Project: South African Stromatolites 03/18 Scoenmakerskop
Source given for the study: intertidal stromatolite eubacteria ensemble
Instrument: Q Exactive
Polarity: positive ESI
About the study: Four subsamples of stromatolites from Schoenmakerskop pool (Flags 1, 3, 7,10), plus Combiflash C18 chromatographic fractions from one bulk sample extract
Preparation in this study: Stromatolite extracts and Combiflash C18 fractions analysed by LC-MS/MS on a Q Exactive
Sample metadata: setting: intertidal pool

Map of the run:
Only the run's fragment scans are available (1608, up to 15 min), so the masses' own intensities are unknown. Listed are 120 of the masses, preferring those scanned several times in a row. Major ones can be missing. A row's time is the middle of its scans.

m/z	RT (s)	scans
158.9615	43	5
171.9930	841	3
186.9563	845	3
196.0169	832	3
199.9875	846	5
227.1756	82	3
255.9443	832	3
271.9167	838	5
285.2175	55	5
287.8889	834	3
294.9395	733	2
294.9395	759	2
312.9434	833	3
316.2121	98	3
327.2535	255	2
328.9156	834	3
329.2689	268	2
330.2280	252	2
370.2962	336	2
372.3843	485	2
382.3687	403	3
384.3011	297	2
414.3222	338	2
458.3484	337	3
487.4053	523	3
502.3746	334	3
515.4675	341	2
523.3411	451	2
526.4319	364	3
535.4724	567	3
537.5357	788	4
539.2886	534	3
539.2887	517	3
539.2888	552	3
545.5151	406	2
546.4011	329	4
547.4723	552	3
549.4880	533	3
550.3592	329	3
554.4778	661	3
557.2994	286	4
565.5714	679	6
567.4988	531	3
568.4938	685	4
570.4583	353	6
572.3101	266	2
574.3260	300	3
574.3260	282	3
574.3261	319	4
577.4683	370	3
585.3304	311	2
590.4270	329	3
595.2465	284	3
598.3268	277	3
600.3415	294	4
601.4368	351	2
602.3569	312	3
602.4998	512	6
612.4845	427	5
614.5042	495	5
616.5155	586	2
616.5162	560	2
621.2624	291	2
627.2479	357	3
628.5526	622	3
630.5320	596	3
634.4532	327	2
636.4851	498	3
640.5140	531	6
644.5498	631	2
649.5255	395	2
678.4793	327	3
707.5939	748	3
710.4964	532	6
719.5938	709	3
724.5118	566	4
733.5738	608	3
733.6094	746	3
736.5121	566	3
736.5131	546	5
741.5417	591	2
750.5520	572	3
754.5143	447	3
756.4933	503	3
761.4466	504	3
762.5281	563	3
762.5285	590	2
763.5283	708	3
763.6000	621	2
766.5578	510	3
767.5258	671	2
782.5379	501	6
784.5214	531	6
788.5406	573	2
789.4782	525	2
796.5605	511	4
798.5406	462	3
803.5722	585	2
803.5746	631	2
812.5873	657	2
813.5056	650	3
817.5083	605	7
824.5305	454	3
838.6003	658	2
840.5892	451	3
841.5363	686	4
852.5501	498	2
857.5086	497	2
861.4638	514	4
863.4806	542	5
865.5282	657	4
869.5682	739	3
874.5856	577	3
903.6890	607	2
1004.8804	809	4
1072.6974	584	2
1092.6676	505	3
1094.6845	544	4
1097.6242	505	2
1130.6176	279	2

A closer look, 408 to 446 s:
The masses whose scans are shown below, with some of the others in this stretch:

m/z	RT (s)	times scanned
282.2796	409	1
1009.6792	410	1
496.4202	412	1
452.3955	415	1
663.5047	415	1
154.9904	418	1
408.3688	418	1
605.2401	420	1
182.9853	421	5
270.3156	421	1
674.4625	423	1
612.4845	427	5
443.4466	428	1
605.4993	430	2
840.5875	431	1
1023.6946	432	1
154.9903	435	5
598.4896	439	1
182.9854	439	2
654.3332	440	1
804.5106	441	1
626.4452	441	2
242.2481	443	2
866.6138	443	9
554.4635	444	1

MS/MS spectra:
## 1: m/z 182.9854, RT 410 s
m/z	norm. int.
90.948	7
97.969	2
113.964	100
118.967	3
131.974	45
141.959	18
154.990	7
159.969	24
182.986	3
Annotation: Likely inorganic or metal-containing ion. Confidence 0.80.

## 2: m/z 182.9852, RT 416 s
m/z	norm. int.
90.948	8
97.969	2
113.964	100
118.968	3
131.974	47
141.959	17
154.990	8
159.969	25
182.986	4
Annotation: Likely inorganic or metal-containing ion. Confidence 0.80.

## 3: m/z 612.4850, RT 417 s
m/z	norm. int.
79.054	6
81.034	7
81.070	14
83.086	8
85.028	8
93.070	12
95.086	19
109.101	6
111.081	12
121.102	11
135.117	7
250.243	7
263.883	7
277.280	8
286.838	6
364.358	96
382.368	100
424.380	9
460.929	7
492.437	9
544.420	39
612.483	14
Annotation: Tentatively the lipid HexCer 29:1;O2 (C35H67NO8, [M+H-H2O]+). Confidence 0.55.
Assigned peaks: 79.054: C6H7+; 81.034: C5H5O+; 81.070: C6H9+; 83.086: C6H11+; 85.028: C4H5O2+; 93.070: C7H9+; 95.086: C7H11+; 109.101: C8H13+; 111.081: C7H11O+; 121.102: C9H13+; 135.117: C10H15+; 364.358: C24H46NO+; 382.368: C24H48NO2+; 424.380: C26H50NO3+; 544.420: C30H58NO7+; 612.483: precursor

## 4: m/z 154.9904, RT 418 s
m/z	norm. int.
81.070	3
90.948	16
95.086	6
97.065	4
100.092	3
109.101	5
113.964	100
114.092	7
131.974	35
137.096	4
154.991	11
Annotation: Likely iron adduct ion: FeC4H7N2O+. Confidence 0.92.

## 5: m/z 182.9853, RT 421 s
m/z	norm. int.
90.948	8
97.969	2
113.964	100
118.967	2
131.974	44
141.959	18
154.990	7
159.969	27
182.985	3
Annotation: Likely inorganic or metal-containing ion. Confidence 0.80.

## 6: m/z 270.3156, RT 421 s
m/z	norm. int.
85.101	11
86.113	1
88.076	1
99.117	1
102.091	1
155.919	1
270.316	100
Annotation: The ion is C18H40N+. Confidence 1.00. Class: Organonitrogen compounds.
Assigned peaks: 85.101: C6H13+; 99.117: C7H15+; 270.316: precursor

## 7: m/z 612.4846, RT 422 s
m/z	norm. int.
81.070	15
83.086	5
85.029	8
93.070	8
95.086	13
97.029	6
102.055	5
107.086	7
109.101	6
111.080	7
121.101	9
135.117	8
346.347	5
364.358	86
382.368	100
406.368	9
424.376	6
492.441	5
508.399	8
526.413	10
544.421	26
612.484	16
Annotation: Tentatively the lipid HexCer 29:1;O2 (C35H67NO8, [M+H-H2O]+). Confidence 0.56.
Assigned peaks: 81.070: C6H9+; 83.086: C6H11+; 85.029: C4H5O2+; 93.070: C7H9+; 95.086: C7H11+; 97.029: C5H5O2+; 102.055: C4H8NO2+; 107.086: C8H11+; 109.101: C8H13+; 111.080: C7H11O+; 121.101: C9H13+; 135.117: C10H15+; 346.347: C24H44N+; 364.358: C24H46NO+; 382.368: C24H48NO2+; 406.368: C26H48NO2+; 492.441: C31H58NO3+; 508.399: C30H54NO5+; 526.413: C30H56NO6+; 544.421: C30H58NO7+; 612.484: precursor

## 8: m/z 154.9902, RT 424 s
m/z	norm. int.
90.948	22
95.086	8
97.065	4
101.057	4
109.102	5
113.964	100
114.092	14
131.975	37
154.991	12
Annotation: Likely iron adduct ion: FeC4H7N2O+. Confidence 0.92.

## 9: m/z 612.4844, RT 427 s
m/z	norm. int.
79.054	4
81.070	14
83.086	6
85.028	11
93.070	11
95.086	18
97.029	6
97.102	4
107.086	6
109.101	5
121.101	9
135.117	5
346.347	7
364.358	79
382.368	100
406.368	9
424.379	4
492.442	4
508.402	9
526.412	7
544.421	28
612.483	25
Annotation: Tentatively the lipid HexCer 29:1;O2 (C35H67NO8, [M+H-H2O]+). Confidence 0.55.
Assigned peaks: 79.054: C6H7+; 81.070: C6H9+; 83.086: C6H11+; 85.028: C4H5O2+; 93.070: C7H9+; 95.086: C7H11+; 97.029: C5H5O2+; 107.086: C8H11+; 109.101: C8H13+; 121.101: C9H13+; 135.117: C10H15+; 346.347: C24H44N+; 364.358: C24H46NO+; 382.368: C24H48NO2+; 406.368: C26H48NO2+; 424.379: C26H50NO3+; 492.442: C31H58NO3+; 508.402: C30H54NO5+; 526.412: C30H56NO6+; 544.421: C30H58NO7+; 612.483: precursor

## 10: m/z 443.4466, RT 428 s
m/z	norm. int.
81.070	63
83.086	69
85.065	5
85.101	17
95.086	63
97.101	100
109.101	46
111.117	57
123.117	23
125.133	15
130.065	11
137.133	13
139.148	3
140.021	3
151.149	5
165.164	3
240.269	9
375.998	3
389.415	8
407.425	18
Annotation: C28H59O3+; most likely C28H58O3 as [M+H]+. No structure assigned. Confidence 0.99. Class: Fatty Acyls.
Assigned peaks: 81.070: C6H9+; 83.086: C6H11+; 85.065: C5H9O+; 85.101: C6H13+; 95.086: C7H11+; 97.101: C7H13+; 109.101: C8H13+; 111.117: C8H15+; 123.117: C9H15+; 125.133: C9H17+; 137.133: C10H17+; 151.149: C11H19+; 389.415: C28H53+; 407.425: C28H55O+
Ranked candidates for C28H58O3 [M+H]+: octacosane-1,10,28-triol, OCCCCCCCCCCCCCCCCCCC(O)CCCCCCCCCO, p=0.17; octacosane-1,3,27-triol, CC(O)CCCCCCCCCCCCCCCCCCCCCCCC(O)CCO, p=0.06; none of these, p=0.77

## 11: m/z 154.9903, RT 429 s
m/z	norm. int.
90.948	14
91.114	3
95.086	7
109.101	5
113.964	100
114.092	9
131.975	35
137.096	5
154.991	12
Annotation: Likely iron adduct ion: FeC4H7N2O+. Confidence 0.92.

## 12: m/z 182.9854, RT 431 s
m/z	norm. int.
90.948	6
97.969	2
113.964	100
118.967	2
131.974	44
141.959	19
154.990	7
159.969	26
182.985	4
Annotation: Likely inorganic or metal-containing ion. Confidence 0.80.

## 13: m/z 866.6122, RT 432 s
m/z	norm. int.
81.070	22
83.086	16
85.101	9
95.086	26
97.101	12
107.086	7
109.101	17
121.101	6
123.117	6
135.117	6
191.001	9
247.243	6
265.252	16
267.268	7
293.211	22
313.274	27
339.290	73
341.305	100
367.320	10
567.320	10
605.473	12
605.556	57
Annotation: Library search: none. No formula scored well. Fragments with one fitting formula: 135.117 C10H15+, 123.117 C9H15+, 121.101 C9H13+, 109.101 C8H13+, 107.086 C8H11+, 97.101 C7H13+, 95.086 C7H11+, 85.101 C6H13+, 83.086 C6H11+, 81.070 C6H9+.

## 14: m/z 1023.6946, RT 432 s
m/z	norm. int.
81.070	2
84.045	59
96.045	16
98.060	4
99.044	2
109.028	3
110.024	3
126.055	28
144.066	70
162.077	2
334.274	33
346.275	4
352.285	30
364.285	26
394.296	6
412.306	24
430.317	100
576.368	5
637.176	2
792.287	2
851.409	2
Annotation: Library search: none. No formula scored well. Fragments with one fitting formula: 144.066 C6H10NO3+, 126.055 C6H8NO2+, 96.045 C5H6NO+, 84.045 C4H6NO+.

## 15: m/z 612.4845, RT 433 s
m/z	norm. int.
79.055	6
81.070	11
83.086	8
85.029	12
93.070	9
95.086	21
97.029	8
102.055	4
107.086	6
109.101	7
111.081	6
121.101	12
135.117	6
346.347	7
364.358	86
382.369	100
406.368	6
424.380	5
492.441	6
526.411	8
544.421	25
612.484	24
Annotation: Tentatively the lipid HexCer 29:1;O2 (C35H67NO8, [M+H-H2O]+). Confidence 0.56.
Assigned peaks: 79.055: C6H7+; 81.070: C6H9+; 83.086: C6H11+; 85.029: C4H5O2+; 93.070: C7H9+; 95.086: C7H11+; 97.029: C5H5O2+; 102.055: C4H8NO2+; 107.086: C8H11+; 109.101: C8H13+; 111.081: C7H11O+; 121.101: C9H13+; 135.117: C10H15+; 346.347: C24H44N+; 364.358: C24H46NO+; 382.369: C24H48NO2+; 406.368: C26H48NO2+; 424.380: C26H50NO3+; 492.441: C31H58NO3+; 526.411: C30H56NO6+; 544.421: C30H58NO7+; 612.484: precursor

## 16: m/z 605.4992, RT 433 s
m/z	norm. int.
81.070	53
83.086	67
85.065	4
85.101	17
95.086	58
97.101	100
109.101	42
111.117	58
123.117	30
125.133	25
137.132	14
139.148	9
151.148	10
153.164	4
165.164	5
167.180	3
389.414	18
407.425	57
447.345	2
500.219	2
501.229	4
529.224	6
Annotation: [M+H]+ of C34H68O8; a weak lead is CC(O)CCCCCCCCCCCCCCCCCCCCCCCC(O)CCOC1OC(CO)C(O)C(O)C1O or something close to it. Confidence 0.55. Class: Fatty Acyls.
Assigned peaks: 81.070: C6H9+; 83.086: C6H11+; 85.101: C6H13+; 95.086: C7H11+; 97.101: C7H13+; 109.101: C8H13+; 111.117: C8H15+; 123.117: C9H15+; 125.133: C9H17+; 137.132: C10H17+; 139.148: C10H19+; 151.148: C11H19+; 165.164: C12H21+; 407.425: C28H55O+

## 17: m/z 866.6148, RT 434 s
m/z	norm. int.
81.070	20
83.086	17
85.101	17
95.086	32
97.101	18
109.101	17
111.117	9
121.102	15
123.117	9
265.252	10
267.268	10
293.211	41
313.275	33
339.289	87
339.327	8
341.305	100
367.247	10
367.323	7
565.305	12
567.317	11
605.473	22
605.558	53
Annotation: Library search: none. No formula scored well. Fragments with one fitting formula: 123.117 C9H15+, 121.102 C9H13+, 111.117 C8H15+, 109.101 C8H13+, 97.101 C7H13+, 95.086 C7H11+, 85.101 C6H13+, 83.086 C6H11+, 81.070 C6H9+.

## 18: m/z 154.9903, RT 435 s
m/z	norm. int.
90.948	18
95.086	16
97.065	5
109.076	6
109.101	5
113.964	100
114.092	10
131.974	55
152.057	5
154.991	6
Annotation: Likely iron adduct ion: FeC4H7N2O+. Confidence 0.92.

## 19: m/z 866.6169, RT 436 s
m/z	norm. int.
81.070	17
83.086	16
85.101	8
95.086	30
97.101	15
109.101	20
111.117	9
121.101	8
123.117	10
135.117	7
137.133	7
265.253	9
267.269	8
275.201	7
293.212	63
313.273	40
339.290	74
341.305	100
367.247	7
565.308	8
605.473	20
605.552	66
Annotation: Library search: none. No formula scored well. Fragments with one fitting formula: 137.133 C10H17+, 135.117 C10H15+, 123.117 C9H15+, 121.101 C9H13+, 111.117 C8H15+, 109.101 C8H13+, 97.101 C7H13+, 95.086 C7H11+, 85.101 C6H13+, 83.086 C6H11+, 81.070 C6H9+.

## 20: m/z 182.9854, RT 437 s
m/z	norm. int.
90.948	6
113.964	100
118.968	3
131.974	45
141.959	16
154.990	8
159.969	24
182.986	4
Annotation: Likely inorganic or metal-containing ion. Confidence 0.80.

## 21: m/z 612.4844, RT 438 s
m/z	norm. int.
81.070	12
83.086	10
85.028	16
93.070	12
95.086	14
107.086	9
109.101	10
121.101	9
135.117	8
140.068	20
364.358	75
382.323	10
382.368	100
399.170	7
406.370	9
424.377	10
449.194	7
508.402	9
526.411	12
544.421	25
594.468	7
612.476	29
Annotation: Tentatively the lipid HexCer 29:1;O2 (C35H67NO8, [M+H-H2O]+). Confidence 0.54.
Assigned peaks: 81.070: C6H9+; 83.086: C6H11+; 85.028: C4H5O2+; 93.070: C7H9+; 95.086: C7H11+; 107.086: C8H11+; 109.101: C8H13+; 121.101: C9H13+; 135.117: C10H15+; 364.358: C24H46NO+; 382.368: C24H48NO2+; 406.370: C26H48NO2+; 424.377: C26H50NO3+; 508.402: C30H54NO5+; 526.411: C30H56NO6+; 544.421: C30H58NO7+

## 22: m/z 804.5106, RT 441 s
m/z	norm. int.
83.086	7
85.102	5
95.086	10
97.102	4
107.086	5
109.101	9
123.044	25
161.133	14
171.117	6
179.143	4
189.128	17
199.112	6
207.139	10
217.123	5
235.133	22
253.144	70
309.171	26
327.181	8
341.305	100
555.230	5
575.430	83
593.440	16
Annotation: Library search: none. No formula scored well. Fragments with one fitting formula: 171.117 C13H15+, 161.133 C12H17+, 123.044 C7H7O2+, 109.101 C8H13+, 107.086 C8H11+, 95.086 C7H11+, 85.102 C6H13+, 83.086 C6H11+.

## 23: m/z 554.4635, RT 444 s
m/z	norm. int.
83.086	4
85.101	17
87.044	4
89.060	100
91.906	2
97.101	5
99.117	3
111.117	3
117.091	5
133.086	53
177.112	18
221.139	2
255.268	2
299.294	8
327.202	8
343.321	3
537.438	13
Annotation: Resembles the [M+NH4]+ spectrum of Polidocanol (CCCCCCCCCCCCOCCOCCOCCOCCOCCOCCOCCOCCOCCO, m/z 600.4681); the precursor differs by -CH2O2. Ion C29H64NO8+, neutral C29H60O8. Treat the relationship as a lead only.
Assigned peaks: 83.086: C6H11+; 85.101: C6H13+; 87.044: C4H7O2+; 97.101: C7H13+; 99.117: C7H15+; 111.117: C8H15+; 117.091: C6H13O2+; 255.268: C17H35O+; 327.202: C14H31O8+; 537.438: C29H61O8+

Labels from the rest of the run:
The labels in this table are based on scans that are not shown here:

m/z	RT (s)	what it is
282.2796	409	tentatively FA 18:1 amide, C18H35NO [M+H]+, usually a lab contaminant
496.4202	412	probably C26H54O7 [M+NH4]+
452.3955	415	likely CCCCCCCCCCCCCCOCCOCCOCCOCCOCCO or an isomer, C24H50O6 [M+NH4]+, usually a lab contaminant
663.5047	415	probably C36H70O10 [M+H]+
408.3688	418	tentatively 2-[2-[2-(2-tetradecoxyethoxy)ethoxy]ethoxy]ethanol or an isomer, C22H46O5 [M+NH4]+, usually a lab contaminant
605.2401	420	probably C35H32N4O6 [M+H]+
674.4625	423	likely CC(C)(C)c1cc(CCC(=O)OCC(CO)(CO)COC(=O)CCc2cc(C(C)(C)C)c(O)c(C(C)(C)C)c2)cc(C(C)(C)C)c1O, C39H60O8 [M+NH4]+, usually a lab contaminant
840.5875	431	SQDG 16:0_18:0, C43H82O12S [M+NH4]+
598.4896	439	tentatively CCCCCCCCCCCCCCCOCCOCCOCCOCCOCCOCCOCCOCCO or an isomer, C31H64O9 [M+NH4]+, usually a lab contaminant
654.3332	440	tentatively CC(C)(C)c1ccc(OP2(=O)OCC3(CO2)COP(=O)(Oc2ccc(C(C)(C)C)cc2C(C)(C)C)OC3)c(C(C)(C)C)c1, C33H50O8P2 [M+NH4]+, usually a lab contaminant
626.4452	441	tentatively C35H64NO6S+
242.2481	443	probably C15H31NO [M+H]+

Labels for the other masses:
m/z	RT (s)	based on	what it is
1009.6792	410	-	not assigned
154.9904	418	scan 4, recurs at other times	probably an iron adduct ion (perhaps background, or a peak's tail)
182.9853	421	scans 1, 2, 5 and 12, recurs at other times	probably an inorganic or metal-containing ion (perhaps background, or a peak's tail)
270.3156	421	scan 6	C18H40N+
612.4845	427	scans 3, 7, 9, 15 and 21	tentatively HexCer 29:1;O2, C35H67NO8 [M+H-H2O]+
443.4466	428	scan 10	probably C28H58O3 [M+H]+
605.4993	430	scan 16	tentatively CC(O)CCCCCCCCCCCCCCCCCCCCCCCC(O)CCOC1OC(CO)C(O)C(O)C1O or an isomer, C34H68O8 [M+H]+
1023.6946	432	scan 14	not assigned
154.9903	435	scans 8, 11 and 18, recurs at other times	probably an iron adduct ion (perhaps background, or a peak's tail)
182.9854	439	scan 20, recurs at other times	probably an inorganic or metal-containing ion (perhaps background, or a peak's tail)
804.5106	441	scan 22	not assigned
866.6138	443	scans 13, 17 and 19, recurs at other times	not assigned (perhaps background, or a peak's tail)
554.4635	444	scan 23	probably C29H60O8 [M+NH4]+